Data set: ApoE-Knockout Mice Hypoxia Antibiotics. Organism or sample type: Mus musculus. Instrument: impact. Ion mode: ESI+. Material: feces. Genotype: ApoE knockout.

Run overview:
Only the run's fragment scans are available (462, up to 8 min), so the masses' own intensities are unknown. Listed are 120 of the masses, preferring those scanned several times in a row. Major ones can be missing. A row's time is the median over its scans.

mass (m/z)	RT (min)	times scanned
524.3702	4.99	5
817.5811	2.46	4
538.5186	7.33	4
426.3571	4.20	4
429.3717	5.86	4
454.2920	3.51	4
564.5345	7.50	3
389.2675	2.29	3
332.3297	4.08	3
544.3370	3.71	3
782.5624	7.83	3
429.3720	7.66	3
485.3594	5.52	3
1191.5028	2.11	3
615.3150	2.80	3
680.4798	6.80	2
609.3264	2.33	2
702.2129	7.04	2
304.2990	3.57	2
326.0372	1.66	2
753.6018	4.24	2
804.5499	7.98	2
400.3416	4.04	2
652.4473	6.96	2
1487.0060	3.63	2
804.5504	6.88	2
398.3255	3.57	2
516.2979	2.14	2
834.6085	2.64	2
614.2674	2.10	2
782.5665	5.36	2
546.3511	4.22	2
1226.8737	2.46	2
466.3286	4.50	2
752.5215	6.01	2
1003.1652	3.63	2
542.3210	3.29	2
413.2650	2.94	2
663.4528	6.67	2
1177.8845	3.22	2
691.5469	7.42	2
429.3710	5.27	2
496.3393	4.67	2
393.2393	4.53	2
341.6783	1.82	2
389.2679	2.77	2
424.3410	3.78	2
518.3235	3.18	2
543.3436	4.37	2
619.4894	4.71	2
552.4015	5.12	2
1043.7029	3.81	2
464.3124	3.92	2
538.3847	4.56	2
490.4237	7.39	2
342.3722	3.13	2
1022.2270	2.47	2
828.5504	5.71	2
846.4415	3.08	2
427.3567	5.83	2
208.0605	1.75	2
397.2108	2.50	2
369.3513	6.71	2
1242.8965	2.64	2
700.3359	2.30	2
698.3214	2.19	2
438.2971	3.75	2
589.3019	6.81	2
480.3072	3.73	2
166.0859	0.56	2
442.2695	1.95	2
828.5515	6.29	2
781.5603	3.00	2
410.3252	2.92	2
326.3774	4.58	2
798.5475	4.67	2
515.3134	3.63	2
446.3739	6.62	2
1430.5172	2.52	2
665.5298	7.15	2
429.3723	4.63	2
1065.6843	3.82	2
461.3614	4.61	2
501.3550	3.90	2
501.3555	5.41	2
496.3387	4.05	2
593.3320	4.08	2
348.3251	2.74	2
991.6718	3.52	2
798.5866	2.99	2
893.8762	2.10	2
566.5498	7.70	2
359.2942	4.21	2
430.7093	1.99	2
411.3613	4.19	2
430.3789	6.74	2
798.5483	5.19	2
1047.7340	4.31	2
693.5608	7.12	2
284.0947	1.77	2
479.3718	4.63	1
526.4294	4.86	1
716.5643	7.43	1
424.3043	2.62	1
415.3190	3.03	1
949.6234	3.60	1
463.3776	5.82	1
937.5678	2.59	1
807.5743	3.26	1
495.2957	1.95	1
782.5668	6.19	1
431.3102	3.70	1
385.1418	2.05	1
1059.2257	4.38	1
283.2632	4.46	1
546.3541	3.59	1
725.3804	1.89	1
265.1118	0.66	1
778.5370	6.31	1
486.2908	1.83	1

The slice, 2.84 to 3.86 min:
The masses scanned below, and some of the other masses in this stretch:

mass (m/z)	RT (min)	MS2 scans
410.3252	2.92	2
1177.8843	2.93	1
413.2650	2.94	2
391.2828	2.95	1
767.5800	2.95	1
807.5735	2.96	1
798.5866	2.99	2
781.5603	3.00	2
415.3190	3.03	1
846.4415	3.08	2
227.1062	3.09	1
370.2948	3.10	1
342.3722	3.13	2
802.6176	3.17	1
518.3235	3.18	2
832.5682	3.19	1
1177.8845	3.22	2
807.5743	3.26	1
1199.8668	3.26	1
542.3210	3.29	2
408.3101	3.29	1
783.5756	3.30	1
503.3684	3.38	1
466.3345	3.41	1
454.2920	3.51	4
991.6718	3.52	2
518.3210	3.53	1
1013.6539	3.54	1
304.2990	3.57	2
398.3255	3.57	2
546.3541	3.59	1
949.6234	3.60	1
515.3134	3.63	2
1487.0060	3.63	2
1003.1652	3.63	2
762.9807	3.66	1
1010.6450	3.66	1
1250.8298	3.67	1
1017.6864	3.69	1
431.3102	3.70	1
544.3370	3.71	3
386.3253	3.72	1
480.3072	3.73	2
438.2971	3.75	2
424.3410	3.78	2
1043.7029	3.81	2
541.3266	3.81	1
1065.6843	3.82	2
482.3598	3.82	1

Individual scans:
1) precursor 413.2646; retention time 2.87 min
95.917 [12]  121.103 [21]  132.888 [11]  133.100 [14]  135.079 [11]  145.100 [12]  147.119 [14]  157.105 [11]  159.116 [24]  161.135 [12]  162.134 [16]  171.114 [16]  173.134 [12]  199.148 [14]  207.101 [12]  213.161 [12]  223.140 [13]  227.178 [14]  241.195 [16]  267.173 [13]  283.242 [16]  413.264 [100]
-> Ion formula C24H38NaO4+; adduct and structure open. A better scan would help confirm this.

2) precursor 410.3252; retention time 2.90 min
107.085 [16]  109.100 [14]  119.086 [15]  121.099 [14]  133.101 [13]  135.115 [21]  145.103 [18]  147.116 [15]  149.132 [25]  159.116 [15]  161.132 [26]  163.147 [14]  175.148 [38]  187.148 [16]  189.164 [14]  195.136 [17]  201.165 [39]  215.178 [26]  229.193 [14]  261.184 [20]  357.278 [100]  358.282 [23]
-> Likely formula C24H40O4 ([M+NH4]+, ion C24H44NO4+). Confidence 0.79. Class: Steroids and steroid derivatives.
Chance of each structure for C24H40O4 [M+NH4]+: 0.12 Deoxycholic acid, CC(CCC(=O)O)C1CCC2C3CCC4CC(O)CCC4(C)C3CC(O)C12C; 0.10 Hyodeoxycholic acid, CC(CCC(=O)O)C1CCC2C3CC(O)C4CC(O)CCC4(C)C3CCC12C; 0.03 ChenoDeoxyCholic acid, CC(CCC(=O)O)C1CCC2C3C(O)CC4CC(O)CCC4(C)C3CCC12C; 0.75 something else
Peaks: 107.085 C8H11+; 109.100 C8H13+; 119.086 C9H11+; 133.101 C10H13+; 147.116 C11H15+; 149.132 C11H17+; 159.116 C12H15+; 161.132 C12H17+; 163.147 C12H19+; 175.148 C13H19+; 187.148 C14H19+; 215.178 C16H23+; 357.278 C24H37O2+ (2 H2O + NH3 lost)

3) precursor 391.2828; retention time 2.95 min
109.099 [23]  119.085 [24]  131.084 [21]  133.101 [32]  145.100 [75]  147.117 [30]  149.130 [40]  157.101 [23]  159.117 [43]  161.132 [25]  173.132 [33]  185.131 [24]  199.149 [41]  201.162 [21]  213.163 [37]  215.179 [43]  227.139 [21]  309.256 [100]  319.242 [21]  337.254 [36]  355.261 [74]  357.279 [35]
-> Formula C24H38O4, ion [M+H]+. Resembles 12-Ketolithocholic acid (CC(CCC(=O)O)C1CCC2C3CCC4CC(O)CCC4(C)C3CC(=O)C12C) but not peak for peak; possibly an isomer. Class: Lipids and lipid-like molecules / Steroids and steroid derivatives.
Peaks: 119.085 C9H11+; 131.084 C10H11+; 133.101 C10H13+; 145.100 C11H13+; 147.117 C11H15+; 157.101 C12H13+; 159.117 C12H15+; 161.132 C12H17+; 173.132 C13H17+; 185.131 C14H17+; 201.162 C15H21+; 213.163 C16H21+; 215.179 C16H23+; 309.256 C23H33+; 355.261 C24H35O2+ (2 H2O lost)

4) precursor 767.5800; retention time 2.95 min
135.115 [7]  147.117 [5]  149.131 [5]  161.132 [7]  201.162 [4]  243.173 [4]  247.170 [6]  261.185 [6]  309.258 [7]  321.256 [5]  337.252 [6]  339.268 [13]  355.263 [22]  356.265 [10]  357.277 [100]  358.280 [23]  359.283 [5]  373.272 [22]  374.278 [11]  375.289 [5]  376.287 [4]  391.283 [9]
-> [M+H]+ of C48H78O7; a weak lead is CC(CCC(=O)OC1CCC2(C)C(C1)CC(O)C1C2CCC2(C)C(C(C)CCC(=O)O)CCC12)C1CCC2C3C(O)CC4CC(O)CCC4(C)C3CCC12C or something close to it. Confidence 0.52. Class: Steroids and steroid derivatives.
Chance of each structure for C48H78O7 [M+H]+: 0.10 CC(CCC(=O)OC1CCC2(C)C(CCC3C2CC(O)C2(C)C(C(C)CCC(=O)O)CCC32)C1)C1CCC2C3CCC4CC(O)CCC4(C)C3CC(O)C12C; 0.10 CC(CCC(=O)OC1CCC2(C)C(C1)CC(O)C1C2CCC2(C)C(C(C)CCC(=O)O)CCC12)C1CCC2C3C(O)CC4CC(O)CCC4(C)C3CCC12C; 0.04 CC(CCC(=O)O)C1CCC2C3C(O)CC4CC(OC(=O)CCC(C)C5CCC6C7CCC8CC(O)CCC8(C)C7CC(O)C56C)CCC4(C)C3CCC12C; 0.03 CC(CCC(=O)OC1CCC2(C)C(CCC3C2CC(O)C2(C)C(C(C)CCC(=O)O)CCC32)C1)C1CCC2C3C(O)CC4CC(O)CCC4(C)C3CCC12C; 0.73 something else
Peaks: 147.117 C11H15+; 149.131 C11H17+; 161.132 C12H17+; 201.162 C15H21+; 243.173 C17H23O+; 261.185 C17H25O2+; 321.256 C24H33+; 337.252 C24H33O+; 339.268 C24H35O+; 355.263 C24H35O2+; 357.277 C24H37O2+; 373.272 C24H37O3+; 375.289 C24H39O3+; 391.283 C24H39O4+

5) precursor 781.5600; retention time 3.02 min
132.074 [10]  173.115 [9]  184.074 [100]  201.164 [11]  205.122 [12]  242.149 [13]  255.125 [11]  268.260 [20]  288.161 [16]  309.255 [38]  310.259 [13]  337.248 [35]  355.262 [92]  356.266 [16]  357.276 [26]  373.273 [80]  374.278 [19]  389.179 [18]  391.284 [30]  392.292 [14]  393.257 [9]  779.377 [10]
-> Appears at about the same time as scan 3, and together they fit one molecule, C24H38O4, as [M+H]+ there and [2M+H]+ here. Without that clue: Not annotated.

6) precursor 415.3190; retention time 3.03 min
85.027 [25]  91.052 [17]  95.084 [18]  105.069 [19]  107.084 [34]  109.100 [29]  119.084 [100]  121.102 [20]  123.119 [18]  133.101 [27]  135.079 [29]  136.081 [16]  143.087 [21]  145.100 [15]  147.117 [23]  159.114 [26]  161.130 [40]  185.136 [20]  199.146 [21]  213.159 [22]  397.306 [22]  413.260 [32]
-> Ion formula probably C27H43O3+.

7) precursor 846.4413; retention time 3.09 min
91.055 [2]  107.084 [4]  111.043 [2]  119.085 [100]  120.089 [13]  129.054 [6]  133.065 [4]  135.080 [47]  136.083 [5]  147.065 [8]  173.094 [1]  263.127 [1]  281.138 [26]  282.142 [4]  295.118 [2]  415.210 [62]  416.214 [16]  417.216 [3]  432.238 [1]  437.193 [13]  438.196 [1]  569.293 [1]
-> Ion formula probably C48H64NO12+. Another ion of the same compound would help confirm this. Confidence 0.71.
Peaks: 119.085 C9H11+; 129.054 C6H9O3+; 135.080 C9H11O+; 147.065 C6H11O4+; 281.138 C15H21O5+; 415.210 C24H31O6+; 437.193 C26H29O6+

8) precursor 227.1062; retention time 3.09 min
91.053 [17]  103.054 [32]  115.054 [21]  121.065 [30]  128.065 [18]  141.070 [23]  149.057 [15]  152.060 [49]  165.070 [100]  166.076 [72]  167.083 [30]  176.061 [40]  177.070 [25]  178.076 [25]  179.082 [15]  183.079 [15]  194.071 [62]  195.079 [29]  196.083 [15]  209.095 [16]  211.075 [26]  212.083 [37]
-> Ion formula C15H15O2+; adduct and structure open. Confidence 1.00. Class: Stilbenes.
Peaks: 91.053 C7H7+; 103.054 C8H7+; 115.054 C9H7+; 121.065 C8H9O+; 141.070 C11H9+ (C4H6O2 lost); 166.076 C13H10+•; 176.061 C14H8+•; 178.076 C14H10+•; 183.079 C13H11O+ (C2H4O lost); 194.071 C14H10O+•; 195.079 C14H11O+ (CH4O lost); 209.095 C15H13O+ (H2O lost); 211.075 C14H11O2+ (CH4 lost); 212.083 C14H12O2+•

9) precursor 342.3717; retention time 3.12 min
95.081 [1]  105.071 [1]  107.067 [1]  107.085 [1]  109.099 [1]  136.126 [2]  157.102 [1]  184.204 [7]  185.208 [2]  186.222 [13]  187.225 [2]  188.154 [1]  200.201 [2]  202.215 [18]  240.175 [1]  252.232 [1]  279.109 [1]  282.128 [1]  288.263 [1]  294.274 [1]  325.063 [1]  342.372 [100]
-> Ion formula probably C22H48NO+. A better scan would help confirm this. Confidence 0.85.
Peaks: 184.204 C12H26N+; 200.201 C12H26NO+; 202.215 C12H28NO+; 342.372 C22H48NO+ precursor

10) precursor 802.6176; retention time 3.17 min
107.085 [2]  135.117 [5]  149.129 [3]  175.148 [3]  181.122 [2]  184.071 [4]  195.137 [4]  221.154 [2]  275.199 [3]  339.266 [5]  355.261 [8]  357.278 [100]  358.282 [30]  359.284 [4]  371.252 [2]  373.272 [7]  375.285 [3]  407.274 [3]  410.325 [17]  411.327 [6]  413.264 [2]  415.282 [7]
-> [2M+NH4]+ of C24H40O4; a weak lead is Deoxycholic acid, CC(CCC(=O)O)C1CCC2C3CCC4CC(O)CCC4(C)C3CC(O)C12C or something close to it. Confidence 0.51. Class: Steroids and steroid derivatives. Another ion of the same compound would help confirm this.
Peaks: 135.117 C10H15+; 339.266 C24H35O+; 355.261 C24H35O2+; 357.278 C24H37O2+; 373.272 C24H37O3+; 410.325 C24H44NO4+; 415.282 C26H39O4+

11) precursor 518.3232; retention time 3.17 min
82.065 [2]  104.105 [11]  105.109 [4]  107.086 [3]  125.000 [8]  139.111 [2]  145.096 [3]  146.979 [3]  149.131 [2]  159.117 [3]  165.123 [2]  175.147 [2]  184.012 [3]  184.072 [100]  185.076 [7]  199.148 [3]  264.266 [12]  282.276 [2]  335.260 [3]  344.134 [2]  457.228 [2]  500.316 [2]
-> A weak lead: LPC 18:3, C26H48NO7P, [M+H]+. Confidence 0.66.
Peaks: 125.000 C2H6O4P+; 184.072 C5H15NO4P+; 264.266 C18H34N+

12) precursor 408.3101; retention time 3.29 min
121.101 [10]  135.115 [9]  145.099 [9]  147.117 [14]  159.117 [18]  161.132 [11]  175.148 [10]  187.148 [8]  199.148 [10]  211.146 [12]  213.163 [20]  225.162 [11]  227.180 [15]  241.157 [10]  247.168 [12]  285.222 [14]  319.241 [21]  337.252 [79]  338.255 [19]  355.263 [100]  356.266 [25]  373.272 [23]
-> [M+NH4]+ of C24H38O4; a weak lead is 7alpha-hydroxy-3-oxo-5beta-cholan-24-oate, CC(CCC(=O)O)C1CCC2C3C(O)CC4CC(=O)CCC4(C)C3CCC12C or something close to it. Confidence 0.67. Class: Steroids and steroid derivatives.
Chance of each structure for C24H38O4 [M+NH4]+: 0.40 7alpha-hydroxy-3-oxo-5beta-cholan-24-oate, CC(CCC(=O)O)C1CCC2C3C(O)CC4CC(=O)CCC4(C)C3CCC12C; 0.24 12alpha-hydroxy-3-oxo-5beta-cholan-24-oate, CC(CCC(=O)O)C1CCC2C3CCC4CC(=O)CCC4(C)C3CC(O)C12C; 0.06 3beta-Hydroxy-11-oxo-5beta-cholan-24-oic Acid, CC(CCC(=O)O)C1CCC2C3CCC4CC(O)CCC4(C)C3C(=O)CC12C; 0.05 CC(CCC(=O)O)C1CCC2C3CC(=O)C4CC(O)CCC4(C)C3CCC12C; 0.25 something else
Peaks: 121.101 C9H13+; 147.117 C11H15+; 159.117 C12H15+; 161.132 C12H17+; 213.163 C16H21+; 247.168 C16H23O2+; 319.241 C24H31+; 337.252 C24H33O+; 355.263 C24H35O2+ (2 H2O + NH3 lost); 373.272 C24H37O3+ (H2O + NH3 lost)

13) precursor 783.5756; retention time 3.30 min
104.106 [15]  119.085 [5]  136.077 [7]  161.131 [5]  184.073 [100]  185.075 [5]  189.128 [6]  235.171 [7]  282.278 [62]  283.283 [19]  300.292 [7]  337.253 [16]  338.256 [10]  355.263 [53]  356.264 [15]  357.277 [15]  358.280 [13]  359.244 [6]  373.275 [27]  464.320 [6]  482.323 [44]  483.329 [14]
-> Fragments with one fitting formula: 161.131 C12H17+, 119.085 C9H11+.

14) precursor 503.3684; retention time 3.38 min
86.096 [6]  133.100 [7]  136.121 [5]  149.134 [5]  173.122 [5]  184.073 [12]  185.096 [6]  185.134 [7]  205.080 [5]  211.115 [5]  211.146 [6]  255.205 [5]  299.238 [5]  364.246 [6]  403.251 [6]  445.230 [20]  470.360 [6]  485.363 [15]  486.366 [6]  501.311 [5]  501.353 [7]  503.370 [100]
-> Fragments with one fitting formula: 133.100 C10H13+, 86.096 C5H12N+.

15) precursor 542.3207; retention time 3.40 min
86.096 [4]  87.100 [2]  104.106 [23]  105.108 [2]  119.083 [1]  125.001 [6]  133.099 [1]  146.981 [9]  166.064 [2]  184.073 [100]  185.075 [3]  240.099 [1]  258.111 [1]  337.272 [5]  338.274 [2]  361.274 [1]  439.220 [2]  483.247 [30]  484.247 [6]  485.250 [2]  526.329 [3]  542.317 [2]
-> Ion formula probably C26H50NNaO7P+. Confidence 0.87. Class: Glycerophospholipids.
Peaks: 86.096 C5H12N+; 104.106 C5H14NO+; 146.981 C2H5NaO4P+; 337.272 C21H37O3+; 483.247 C23H41NaO7P+ (C3H9N lost); 542.317 C26H50NNaO7P+ precursor

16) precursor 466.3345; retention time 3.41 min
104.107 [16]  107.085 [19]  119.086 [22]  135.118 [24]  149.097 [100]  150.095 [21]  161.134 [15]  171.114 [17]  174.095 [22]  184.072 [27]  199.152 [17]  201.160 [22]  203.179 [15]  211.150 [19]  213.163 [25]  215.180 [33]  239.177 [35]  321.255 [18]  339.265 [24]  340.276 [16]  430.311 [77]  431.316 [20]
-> Ion formula probably C27H48NO3S+.

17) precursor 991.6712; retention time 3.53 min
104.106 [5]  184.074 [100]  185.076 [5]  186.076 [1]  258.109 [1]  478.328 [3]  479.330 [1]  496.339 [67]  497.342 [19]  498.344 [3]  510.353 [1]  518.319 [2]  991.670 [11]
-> Ion formula C48H101N2O14P2+; adduct and structure open.

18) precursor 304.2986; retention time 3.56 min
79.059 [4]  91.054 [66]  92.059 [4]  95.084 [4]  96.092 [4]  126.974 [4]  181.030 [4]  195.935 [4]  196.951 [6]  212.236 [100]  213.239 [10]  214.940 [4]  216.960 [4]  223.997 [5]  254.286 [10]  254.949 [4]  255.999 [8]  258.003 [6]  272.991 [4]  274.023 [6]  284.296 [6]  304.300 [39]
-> Ion formula probably C21H38N+. Confidence 0.89. Class: Benzene and substituted derivatives.
Peaks: 91.054 C7H7+; 95.084 C7H11+; 212.236 C14H30N+ (C7H8 lost); 304.300 C21H38N+ precursor

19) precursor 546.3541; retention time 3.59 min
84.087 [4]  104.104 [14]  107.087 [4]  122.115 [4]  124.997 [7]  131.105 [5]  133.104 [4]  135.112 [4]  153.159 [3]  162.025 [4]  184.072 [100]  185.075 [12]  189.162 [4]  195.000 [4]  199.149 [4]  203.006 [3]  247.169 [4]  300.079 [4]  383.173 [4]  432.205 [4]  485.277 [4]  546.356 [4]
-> Likely formula C28H52NO7P ([M+H]+, ion C28H53NO7P+). Confidence 0.83. Class: Glycerophospholipids.
Peaks: 131.105 C7H15O2+; 184.072 C5H15NO4P+; 546.356 C28H53NO7P+ precursor

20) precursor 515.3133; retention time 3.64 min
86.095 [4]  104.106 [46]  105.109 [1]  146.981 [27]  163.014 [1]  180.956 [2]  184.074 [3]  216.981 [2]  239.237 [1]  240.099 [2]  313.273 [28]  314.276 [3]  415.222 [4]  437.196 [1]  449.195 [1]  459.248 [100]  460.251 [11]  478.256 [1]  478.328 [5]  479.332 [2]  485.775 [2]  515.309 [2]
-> Precursor loses C4H8 to 459.248. Fragments with one fitting formula: 104.106 C5H14NO+.

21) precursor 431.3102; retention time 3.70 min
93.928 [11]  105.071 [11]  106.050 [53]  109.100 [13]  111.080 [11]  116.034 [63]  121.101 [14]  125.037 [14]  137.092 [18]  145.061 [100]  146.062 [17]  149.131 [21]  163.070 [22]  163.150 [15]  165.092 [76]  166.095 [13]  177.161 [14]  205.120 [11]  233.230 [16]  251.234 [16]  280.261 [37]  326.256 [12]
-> Ion formula probably C22H43N2O6+. A better scan would help confirm this. Confidence 0.82.
Peaks: 106.050 C3H8NO3+; 109.100 C8H13+; 111.080 C7H11O+; 116.034 C4H6NO3+; 121.101 C9H13+; 137.092 C4H13N2O3+; 145.061 C5H9N2O3+; 149.131 C11H17+; 163.070 C5H11N2O4+

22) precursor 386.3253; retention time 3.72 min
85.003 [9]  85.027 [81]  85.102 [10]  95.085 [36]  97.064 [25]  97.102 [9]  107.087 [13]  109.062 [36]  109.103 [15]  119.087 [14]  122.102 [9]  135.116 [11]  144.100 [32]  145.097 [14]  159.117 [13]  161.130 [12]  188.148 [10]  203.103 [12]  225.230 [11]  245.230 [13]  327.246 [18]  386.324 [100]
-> Ion formula probably C22H44NO4+.

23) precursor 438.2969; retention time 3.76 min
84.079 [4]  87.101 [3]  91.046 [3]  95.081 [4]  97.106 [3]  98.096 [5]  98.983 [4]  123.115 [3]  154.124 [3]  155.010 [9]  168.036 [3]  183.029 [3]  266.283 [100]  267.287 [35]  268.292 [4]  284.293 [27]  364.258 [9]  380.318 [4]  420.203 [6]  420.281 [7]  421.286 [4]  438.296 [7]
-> A weak lead: LPE O-16:1, C21H44NO6P, [M+H]+. A better scan would help confirm this. Confidence 0.55.
Peaks: 98.096 C6H12N+; 155.010 C3H8O5P+; 266.283 C18H36N+; 284.293 C18H38NO+; 364.258 C18H39NO4P+ (C3H6O2 lost); 438.296 C21H45NO6P+ precursor

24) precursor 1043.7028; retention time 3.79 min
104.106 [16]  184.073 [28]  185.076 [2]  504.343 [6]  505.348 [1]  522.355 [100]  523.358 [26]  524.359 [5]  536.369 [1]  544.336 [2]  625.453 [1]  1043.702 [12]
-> Ion formula C52H105N2O14P2+; adduct and structure open. Much of the strong signal is not assigned to this ion.

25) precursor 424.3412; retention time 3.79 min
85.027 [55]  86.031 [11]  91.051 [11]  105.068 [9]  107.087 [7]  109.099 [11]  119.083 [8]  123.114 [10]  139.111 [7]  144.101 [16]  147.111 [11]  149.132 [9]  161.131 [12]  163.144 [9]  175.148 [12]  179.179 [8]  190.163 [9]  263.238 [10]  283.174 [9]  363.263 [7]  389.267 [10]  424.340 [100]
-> Ion formula probably C25H46NO4+.

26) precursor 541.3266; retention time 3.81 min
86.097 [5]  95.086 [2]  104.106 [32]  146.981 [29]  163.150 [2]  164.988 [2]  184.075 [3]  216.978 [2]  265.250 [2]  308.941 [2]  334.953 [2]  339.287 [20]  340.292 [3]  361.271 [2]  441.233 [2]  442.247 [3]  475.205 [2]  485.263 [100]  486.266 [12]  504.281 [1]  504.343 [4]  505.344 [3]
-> Precursor loses C4H8 to 485.263. Fragments with one fitting formula: 104.106 C5H14NO+.

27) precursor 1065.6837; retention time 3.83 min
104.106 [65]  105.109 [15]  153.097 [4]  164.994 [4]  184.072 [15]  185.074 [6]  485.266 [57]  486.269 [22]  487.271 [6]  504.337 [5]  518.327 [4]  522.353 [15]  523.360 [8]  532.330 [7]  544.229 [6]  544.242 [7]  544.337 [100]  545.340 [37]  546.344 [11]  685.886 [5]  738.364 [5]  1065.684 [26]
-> Ion formula C52H104N2NaO14P2+; adduct and structure open.

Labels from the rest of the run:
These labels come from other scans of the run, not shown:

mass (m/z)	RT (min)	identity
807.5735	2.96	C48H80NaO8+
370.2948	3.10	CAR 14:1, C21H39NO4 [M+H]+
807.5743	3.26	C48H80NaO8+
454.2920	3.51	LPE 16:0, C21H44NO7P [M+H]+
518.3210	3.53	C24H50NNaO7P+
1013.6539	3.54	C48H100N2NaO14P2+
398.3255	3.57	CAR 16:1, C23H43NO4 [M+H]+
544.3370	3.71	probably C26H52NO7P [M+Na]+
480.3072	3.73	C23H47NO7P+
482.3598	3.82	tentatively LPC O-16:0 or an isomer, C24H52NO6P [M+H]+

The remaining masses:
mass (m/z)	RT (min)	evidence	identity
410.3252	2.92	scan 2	probably C24H40O4 [M+NH4]+
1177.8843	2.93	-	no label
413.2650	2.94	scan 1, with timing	probably [M+Na]+ of the molecule that gives 391.2828 (tentatively 12-Ketolithocholic acid or an isomer)
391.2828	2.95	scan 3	tentatively 12-Ketolithocholic acid or an isomer, C24H38O4 [M+H]+
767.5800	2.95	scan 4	tentatively CC(CCC(=O)OC1CCC2(C)C(C1)CC(O)C1C2CCC2(C)C(C(C)CCC(=O)O)CCC12)C1CCC2C3C(O)CC4CC(O)CCC4(C)C3CCC12C or an isomer, C48H78O7 [M+H]+
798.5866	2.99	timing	probably [2M+NH4]+ of the molecule that gives 391.2828 (tentatively 12-Ketolithocholic acid or an isomer)
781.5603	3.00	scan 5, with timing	probably [2M+H]+ of the molecule that gives 391.2828 (tentatively 12-Ketolithocholic acid or an isomer)
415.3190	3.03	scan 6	tentatively C27H43O3+
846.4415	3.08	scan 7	tentatively C48H64NO12+
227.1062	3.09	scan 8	C15H15O2+
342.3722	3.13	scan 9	tentatively C22H48NO+
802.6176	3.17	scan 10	tentatively Deoxycholic acid or an isomer, C24H40O4 [2M+NH4]+
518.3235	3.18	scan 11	tentatively LPC 18:3, C26H48NO7P [M+H]+
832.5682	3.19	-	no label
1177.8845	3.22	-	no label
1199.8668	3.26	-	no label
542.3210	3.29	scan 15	tentatively C26H50NNaO7P+
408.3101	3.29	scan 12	tentatively 7alpha-hydroxy-3-oxo-5beta-cholan-24-oate or an isomer, C24H38O4 [M+NH4]+
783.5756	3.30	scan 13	no label
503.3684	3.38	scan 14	no label
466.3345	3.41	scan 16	tentatively C27H48NO3S+
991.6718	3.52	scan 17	probably C48H101N2O14P2+
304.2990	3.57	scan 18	tentatively C21H38N+
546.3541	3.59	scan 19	probably C28H52NO7P [M+H]+
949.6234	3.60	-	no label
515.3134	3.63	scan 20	no label
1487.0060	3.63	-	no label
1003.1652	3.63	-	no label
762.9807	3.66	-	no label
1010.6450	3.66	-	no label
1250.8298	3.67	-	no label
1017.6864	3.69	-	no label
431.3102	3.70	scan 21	tentatively C22H43N2O6+
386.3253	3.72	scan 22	tentatively C22H44NO4+
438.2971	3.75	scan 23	tentatively LPE O-16:1, C21H44NO6P [M+H]+
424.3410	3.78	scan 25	tentatively C25H46NO4+
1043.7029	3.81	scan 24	probably C52H105N2O14P2+ (the spectrum may be mixed)
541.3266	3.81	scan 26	no label
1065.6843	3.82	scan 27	probably C52H104N2NaO14P2+

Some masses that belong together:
- At 2.95 min, 4 masses probably come from one molecule, tentatively 12-Ketolithocholic acid or an isomer (C24H38O4): 391.2828 [M+H]+, 413.2650 [M+Na]+, 781.5603 [2M+H]+ and 798.5866 [2M+NH4]+.